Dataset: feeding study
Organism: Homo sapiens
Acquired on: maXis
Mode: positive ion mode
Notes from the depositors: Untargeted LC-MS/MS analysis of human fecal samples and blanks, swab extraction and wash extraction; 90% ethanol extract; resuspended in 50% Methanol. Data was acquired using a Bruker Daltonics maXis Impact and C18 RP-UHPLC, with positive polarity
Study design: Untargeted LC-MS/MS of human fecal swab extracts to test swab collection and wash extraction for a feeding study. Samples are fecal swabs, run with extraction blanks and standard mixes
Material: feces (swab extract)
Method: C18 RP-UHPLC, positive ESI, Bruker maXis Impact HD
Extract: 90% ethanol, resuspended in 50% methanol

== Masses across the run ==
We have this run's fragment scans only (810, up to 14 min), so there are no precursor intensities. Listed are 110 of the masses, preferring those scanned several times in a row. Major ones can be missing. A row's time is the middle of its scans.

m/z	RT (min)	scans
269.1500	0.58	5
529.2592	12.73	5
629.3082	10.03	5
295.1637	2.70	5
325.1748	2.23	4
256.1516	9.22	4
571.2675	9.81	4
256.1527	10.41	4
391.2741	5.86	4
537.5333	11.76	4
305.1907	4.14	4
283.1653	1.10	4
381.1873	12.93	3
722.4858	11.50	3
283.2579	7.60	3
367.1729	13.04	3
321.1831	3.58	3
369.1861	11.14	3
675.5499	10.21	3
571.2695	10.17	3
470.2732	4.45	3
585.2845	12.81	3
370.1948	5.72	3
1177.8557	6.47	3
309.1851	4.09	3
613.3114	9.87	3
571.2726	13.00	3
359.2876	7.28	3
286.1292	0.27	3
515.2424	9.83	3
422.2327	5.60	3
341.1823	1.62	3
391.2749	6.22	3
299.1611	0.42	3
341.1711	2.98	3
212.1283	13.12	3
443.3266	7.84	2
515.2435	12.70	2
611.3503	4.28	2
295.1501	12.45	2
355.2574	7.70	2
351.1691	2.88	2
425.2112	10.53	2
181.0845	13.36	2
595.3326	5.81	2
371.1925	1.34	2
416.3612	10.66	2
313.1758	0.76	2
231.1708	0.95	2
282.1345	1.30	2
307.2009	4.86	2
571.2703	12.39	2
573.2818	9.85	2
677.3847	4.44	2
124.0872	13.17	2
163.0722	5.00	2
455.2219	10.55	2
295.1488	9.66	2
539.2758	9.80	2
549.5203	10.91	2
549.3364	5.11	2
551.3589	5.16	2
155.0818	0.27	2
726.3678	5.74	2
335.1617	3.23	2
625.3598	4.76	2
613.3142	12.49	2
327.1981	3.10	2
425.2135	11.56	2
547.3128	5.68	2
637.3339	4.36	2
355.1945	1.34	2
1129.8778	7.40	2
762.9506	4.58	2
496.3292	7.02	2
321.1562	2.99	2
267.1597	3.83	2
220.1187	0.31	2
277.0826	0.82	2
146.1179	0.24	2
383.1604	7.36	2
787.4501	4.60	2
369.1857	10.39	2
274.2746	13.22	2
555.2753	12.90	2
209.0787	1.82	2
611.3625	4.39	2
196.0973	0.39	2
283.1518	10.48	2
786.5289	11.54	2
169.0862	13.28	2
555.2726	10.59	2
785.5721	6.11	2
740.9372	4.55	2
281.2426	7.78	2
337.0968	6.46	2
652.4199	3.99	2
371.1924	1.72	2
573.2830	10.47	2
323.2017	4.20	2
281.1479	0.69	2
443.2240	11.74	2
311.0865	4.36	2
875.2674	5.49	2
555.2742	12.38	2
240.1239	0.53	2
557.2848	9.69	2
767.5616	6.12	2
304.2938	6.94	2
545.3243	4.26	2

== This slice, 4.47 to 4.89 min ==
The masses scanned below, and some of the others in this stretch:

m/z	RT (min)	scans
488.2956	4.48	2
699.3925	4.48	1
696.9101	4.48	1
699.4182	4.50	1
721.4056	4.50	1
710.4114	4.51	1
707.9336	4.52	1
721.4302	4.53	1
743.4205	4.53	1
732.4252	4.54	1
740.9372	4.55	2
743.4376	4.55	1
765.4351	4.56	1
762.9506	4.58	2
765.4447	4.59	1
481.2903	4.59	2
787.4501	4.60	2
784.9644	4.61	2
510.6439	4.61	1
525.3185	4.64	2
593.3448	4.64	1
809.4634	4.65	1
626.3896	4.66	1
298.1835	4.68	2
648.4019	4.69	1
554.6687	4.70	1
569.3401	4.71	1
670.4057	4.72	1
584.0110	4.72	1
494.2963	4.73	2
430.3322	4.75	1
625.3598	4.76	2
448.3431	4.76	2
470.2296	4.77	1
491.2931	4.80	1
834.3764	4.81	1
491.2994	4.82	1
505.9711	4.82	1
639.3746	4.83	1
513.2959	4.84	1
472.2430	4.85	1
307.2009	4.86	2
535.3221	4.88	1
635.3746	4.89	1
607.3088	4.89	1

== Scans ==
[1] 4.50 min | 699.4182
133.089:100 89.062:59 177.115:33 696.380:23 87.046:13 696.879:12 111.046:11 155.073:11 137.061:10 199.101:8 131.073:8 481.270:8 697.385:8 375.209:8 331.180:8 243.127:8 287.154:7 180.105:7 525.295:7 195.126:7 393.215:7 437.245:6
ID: Tentative composition C40H59O10+. The call may need more than this one scan.

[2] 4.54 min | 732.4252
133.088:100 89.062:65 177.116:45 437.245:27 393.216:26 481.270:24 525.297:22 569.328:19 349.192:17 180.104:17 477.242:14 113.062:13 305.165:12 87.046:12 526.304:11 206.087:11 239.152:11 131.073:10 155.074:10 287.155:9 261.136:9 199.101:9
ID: By mass alone: 87.046 C4H7O2+.

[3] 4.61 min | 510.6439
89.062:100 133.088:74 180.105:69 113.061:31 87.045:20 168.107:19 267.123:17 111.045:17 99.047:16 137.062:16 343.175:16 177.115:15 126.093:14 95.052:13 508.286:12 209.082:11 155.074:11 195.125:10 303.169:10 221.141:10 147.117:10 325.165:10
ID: By mass alone: 126.093 C7H12NO+, 113.061 C6H9O2+, 87.045 C4H7O2+.

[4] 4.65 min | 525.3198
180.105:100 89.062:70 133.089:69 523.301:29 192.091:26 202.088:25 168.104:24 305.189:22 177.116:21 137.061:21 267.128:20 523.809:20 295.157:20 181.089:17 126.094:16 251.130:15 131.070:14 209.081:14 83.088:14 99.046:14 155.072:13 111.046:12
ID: No confident match or formula.

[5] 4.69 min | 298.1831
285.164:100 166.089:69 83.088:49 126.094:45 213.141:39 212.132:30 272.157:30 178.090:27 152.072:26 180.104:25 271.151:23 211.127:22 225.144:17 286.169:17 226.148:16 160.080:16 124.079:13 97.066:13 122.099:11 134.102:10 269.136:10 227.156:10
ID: By mass alone: 97.066 C6H9O+.

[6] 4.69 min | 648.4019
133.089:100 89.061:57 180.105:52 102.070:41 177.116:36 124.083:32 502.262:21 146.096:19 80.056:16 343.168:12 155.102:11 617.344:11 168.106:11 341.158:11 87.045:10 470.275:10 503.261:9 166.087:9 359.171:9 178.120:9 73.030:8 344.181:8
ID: By mass alone: 89.061 C4H9O2+, 87.045 C4H7O2+, 73.030 C3H5O2+. Commonly read as 89.061 (polyethylene glycol unit), though other structures fit.

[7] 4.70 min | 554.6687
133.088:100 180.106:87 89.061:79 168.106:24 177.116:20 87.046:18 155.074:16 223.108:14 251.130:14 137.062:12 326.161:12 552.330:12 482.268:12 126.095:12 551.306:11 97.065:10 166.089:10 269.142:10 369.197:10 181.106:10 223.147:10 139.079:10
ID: By mass alone: 89.061 C4H9O2+, 87.046 C4H7O2+. Commonly read as 89.061 (polyethylene glycol unit), though other structures fit.

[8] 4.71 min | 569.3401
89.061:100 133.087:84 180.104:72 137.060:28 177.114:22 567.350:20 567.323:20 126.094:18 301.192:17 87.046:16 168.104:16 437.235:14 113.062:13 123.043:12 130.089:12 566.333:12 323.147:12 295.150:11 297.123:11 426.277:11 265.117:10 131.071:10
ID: By mass alone: 89.061 C4H9O2+. Commonly read as 89.061 (polyethylene glycol unit), though other structures fit.

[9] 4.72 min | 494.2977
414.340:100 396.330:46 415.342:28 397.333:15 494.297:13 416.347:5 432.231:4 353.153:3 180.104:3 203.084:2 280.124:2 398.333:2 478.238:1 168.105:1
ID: Likely formula C27H43NO5S ([M+H]+, ion C27H44NO5S+).
Annotated peaks:
  494.297 C27H44NO5S+ precursor
  414.340 C27H44NO2+ (SO3 lost)
  396.330 C27H42NO+ (H2O4S lost)

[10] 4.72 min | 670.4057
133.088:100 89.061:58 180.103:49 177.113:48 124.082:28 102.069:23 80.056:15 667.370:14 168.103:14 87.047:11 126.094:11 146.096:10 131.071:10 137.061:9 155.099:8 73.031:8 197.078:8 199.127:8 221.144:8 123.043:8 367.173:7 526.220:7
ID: By mass alone: 89.061 C4H9O2+. Commonly read as 89.061 (polyethylene glycol unit), though other structures fit.

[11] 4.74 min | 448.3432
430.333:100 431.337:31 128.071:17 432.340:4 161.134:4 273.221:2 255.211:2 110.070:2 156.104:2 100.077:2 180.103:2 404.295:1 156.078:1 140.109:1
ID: Ion formula C27H46NO4+; adduct and structure open. Likely class: Steroids and steroid derivatives.
Annotated peaks:
  430.333 C27H44NO3+ (H2O lost)
  161.134 C12H17+
  128.071 C6H10NO2+

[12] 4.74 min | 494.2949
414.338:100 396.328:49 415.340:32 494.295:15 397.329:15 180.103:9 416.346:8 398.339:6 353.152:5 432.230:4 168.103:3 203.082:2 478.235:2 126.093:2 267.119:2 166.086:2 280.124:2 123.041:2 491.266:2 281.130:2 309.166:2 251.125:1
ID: Likely formula C27H43NO5S ([M+H]+, ion C27H44NO5S+).
Annotated peaks:
  494.295 C27H44NO5S+ precursor
  414.338 C27H44NO2+ (SO3 lost)
  398.339 C27H44NO+ (O4S lost)
  396.328 C27H42NO+ (H2O4S lost)
  180.103 C10H14NO2+

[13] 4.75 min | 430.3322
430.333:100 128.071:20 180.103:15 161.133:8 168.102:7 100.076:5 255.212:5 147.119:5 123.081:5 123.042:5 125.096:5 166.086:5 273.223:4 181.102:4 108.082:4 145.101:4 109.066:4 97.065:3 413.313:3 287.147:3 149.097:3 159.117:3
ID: Tentative composition C27H44NO3+.
Annotated peaks:
  430.333 C27H44NO3+ precursor
  273.223 C19H29O+ (C8H15NO2 lost)
  255.212 C19H27+ (C8H17NO3 lost)
  181.102 C14H13+
  180.103 C10H14NO2+
  168.102 C9H14NO2+
  166.086 C9H12NO2+
  161.133 C12H17+
  159.117 C12H15+
  149.097 C10H13O+
  145.101 C11H13+
  128.071 C6H10NO2+
  125.096 C8H13O+
  123.042 C7H7O2+
  109.066 C7H9O+
  108.082 C7H10N+
  100.076 C5H10NO+
  97.065 C6H9O+

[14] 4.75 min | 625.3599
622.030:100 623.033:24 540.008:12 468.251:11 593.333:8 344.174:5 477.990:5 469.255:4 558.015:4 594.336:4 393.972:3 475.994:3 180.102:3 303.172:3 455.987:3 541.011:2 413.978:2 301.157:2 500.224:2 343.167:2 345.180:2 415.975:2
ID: Tentative composition C34H49N4O7+. A better scan would help confirm this. Much of the strong signal is not assigned to this ion.

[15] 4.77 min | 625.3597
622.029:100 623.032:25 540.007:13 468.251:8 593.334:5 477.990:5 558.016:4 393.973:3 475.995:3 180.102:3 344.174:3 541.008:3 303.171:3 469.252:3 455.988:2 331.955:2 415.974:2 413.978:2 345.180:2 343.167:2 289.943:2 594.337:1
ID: Tentative composition C34H49N4O7+. A better scan would help confirm this. Much of the strong signal is not assigned to this ion.

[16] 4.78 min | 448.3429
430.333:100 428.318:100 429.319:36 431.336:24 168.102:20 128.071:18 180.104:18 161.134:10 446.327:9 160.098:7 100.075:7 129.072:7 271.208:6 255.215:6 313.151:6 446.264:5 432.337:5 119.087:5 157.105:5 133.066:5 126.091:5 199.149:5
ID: Ion formula C27H46NO4+; adduct and structure open.

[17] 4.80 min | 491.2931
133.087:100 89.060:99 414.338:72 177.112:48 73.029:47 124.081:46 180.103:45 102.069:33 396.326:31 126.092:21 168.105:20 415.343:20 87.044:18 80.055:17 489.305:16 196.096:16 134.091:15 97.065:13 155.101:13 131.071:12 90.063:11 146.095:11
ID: Tentative composition C28H44O5P+. The call may need more than this one scan.

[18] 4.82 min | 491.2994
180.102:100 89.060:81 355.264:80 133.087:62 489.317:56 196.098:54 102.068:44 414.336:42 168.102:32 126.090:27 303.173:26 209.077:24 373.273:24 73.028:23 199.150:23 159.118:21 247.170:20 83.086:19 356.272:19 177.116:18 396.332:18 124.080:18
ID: By mass alone: 89.060 C4H9O2+, 83.086 C6H11+, 73.028 C3H5O2+. Commonly read as 89.060 (polyethylene glycol unit), though other structures fit.

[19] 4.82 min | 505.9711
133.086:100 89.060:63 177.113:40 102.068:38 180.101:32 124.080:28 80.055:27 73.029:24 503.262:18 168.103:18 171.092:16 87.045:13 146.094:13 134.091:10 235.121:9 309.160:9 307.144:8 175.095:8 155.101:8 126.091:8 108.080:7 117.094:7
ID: By mass alone: 89.060 C4H9O2+, 87.045 C4H7O2+, 73.029 C3H5O2+. Commonly read as 89.060 (polyethylene glycol unit), though other structures fit.

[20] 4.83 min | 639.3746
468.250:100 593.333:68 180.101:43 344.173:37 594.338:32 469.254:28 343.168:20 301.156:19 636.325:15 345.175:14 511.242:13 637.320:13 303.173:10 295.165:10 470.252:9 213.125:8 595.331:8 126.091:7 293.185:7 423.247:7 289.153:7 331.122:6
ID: Likely formula C35H50N4O7 ([M+H]+, ion C35H51N4O7+).
Annotated peaks:
  593.333 C33H45N4O6+ (C2H6O lost)
  511.242 C28H35N2O7+ (C7H16N2 lost)
  468.250 C26H34N3O5+ (C9H17NO2 lost)
  423.247 C22H35N2O6+
  295.165 C15H23N2O4+
  293.185 C16H25N2O3+
  180.101 C10H14NO2+
  126.091 C7H12NO+

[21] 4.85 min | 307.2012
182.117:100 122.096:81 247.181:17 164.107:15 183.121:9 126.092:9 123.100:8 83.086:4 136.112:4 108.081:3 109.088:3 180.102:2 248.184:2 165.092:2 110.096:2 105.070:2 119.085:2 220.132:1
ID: Tentative composition C17H27N2O3+.
Annotated peaks:
  247.181 C15H23N2O+ (C2H4O2 lost)
  182.117 C10H16NO2+ (C7H11NO lost)
  164.107 C10H14NO+ (C7H13NO2 lost)
  126.092 C7H12NO+ (C10H15NO2 lost)
  122.096 C8H12N+ (C9H15NO3 lost)
  83.086 C6H11+

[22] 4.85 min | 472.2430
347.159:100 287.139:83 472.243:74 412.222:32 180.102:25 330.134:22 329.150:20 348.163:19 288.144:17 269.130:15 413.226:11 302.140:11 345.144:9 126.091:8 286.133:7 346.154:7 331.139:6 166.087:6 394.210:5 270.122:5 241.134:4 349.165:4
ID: Likely formula C25H33N3O6 ([M+H]+, ion C25H34N3O6+). Likely class: Tetrapyrroles and derivatives.
Annotated peaks:
  472.243 C25H34N3O6+ precursor
  412.222 C23H30N3O4+ (C2H4O2 lost)
  347.159 C18H23N2O5+ (C7H11NO lost)
  345.144 C18H21N2O5+ (C7H13NO lost)
  330.134 C18H20NO5+ (C7H14N2O lost)
  329.150 C18H21N2O4+ (C7H13NO2 lost)
  302.140 C17H20NO4+ (C8H14N2O2 lost)
  287.139 C16H19N2O3+ (C9H15NO3 lost)
  270.122 C15H16N3O2+
  269.130 C16H17N2O2+
  241.134 C15H17N2O+
  180.102 C10H14NO2+
  166.087 C9H12NO2+
  126.091 C7H12NO+

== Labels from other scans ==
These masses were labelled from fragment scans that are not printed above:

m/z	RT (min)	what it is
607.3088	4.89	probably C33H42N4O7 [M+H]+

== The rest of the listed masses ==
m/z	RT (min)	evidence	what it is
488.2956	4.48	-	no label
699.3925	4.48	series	likely a PEG-type polymer or detergent, in a series 44.026 Da apart in neutral mass
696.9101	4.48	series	likely a PEG-type polymer or detergent, in a series 44.026 Da apart in neutral mass
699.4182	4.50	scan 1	tentatively C40H59O10+
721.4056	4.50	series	likely a PEG-type polymer or detergent, in a series 44.026 Da apart in neutral mass
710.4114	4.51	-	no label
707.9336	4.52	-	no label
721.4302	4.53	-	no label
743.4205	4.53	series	likely a PEG-type polymer or detergent, in a series 44.026 Da apart in neutral mass
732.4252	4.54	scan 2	no label
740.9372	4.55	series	likely a PEG-type polymer or detergent, in a series 44.026 Da apart in neutral mass
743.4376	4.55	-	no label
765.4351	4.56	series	likely a PEG-type polymer or detergent, in a series 44.026 Da apart in neutral mass
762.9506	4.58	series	likely a PEG-type polymer or detergent, in a series 44.026 Da apart in neutral mass
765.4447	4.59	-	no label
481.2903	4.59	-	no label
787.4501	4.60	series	likely a PEG-type polymer or detergent, in a series 44.026 Da apart in neutral mass
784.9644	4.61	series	likely a PEG-type polymer or detergent, in a series 44.026 Da apart in neutral mass
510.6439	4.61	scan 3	no label
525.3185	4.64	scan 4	no label
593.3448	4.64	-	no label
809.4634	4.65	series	likely a PEG-type polymer or detergent, in a series 44.026 Da apart in neutral mass
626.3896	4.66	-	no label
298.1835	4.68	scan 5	no label
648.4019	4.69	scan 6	no label
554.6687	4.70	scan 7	no label
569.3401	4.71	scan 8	no label
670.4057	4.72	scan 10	no label
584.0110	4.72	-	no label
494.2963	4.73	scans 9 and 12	probably C27H43NO5S [M+H]+
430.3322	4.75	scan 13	tentatively C27H44NO3+
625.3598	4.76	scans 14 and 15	tentatively C34H49N4O7+ (the spectrum may be mixed)
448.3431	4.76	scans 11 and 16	C27H46NO4+
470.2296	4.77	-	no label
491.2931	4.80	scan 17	tentatively C28H44O5P+, in a PEG-type series, so probably a contaminant
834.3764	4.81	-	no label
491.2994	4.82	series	likely a PEG-type polymer or detergent, in a series 44.026 Da apart in neutral mass
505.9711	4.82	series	likely a PEG-type polymer or detergent, in a series 44.026 Da apart in neutral mass
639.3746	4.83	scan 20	probably C35H50N4O7 [M+H]+
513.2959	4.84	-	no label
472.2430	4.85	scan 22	probably C25H33N3O6 [M+H]+
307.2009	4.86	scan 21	tentatively C17H27N2O3+
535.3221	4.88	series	likely a PEG-type polymer or detergent, in a series 44.026 Da apart in neutral mass
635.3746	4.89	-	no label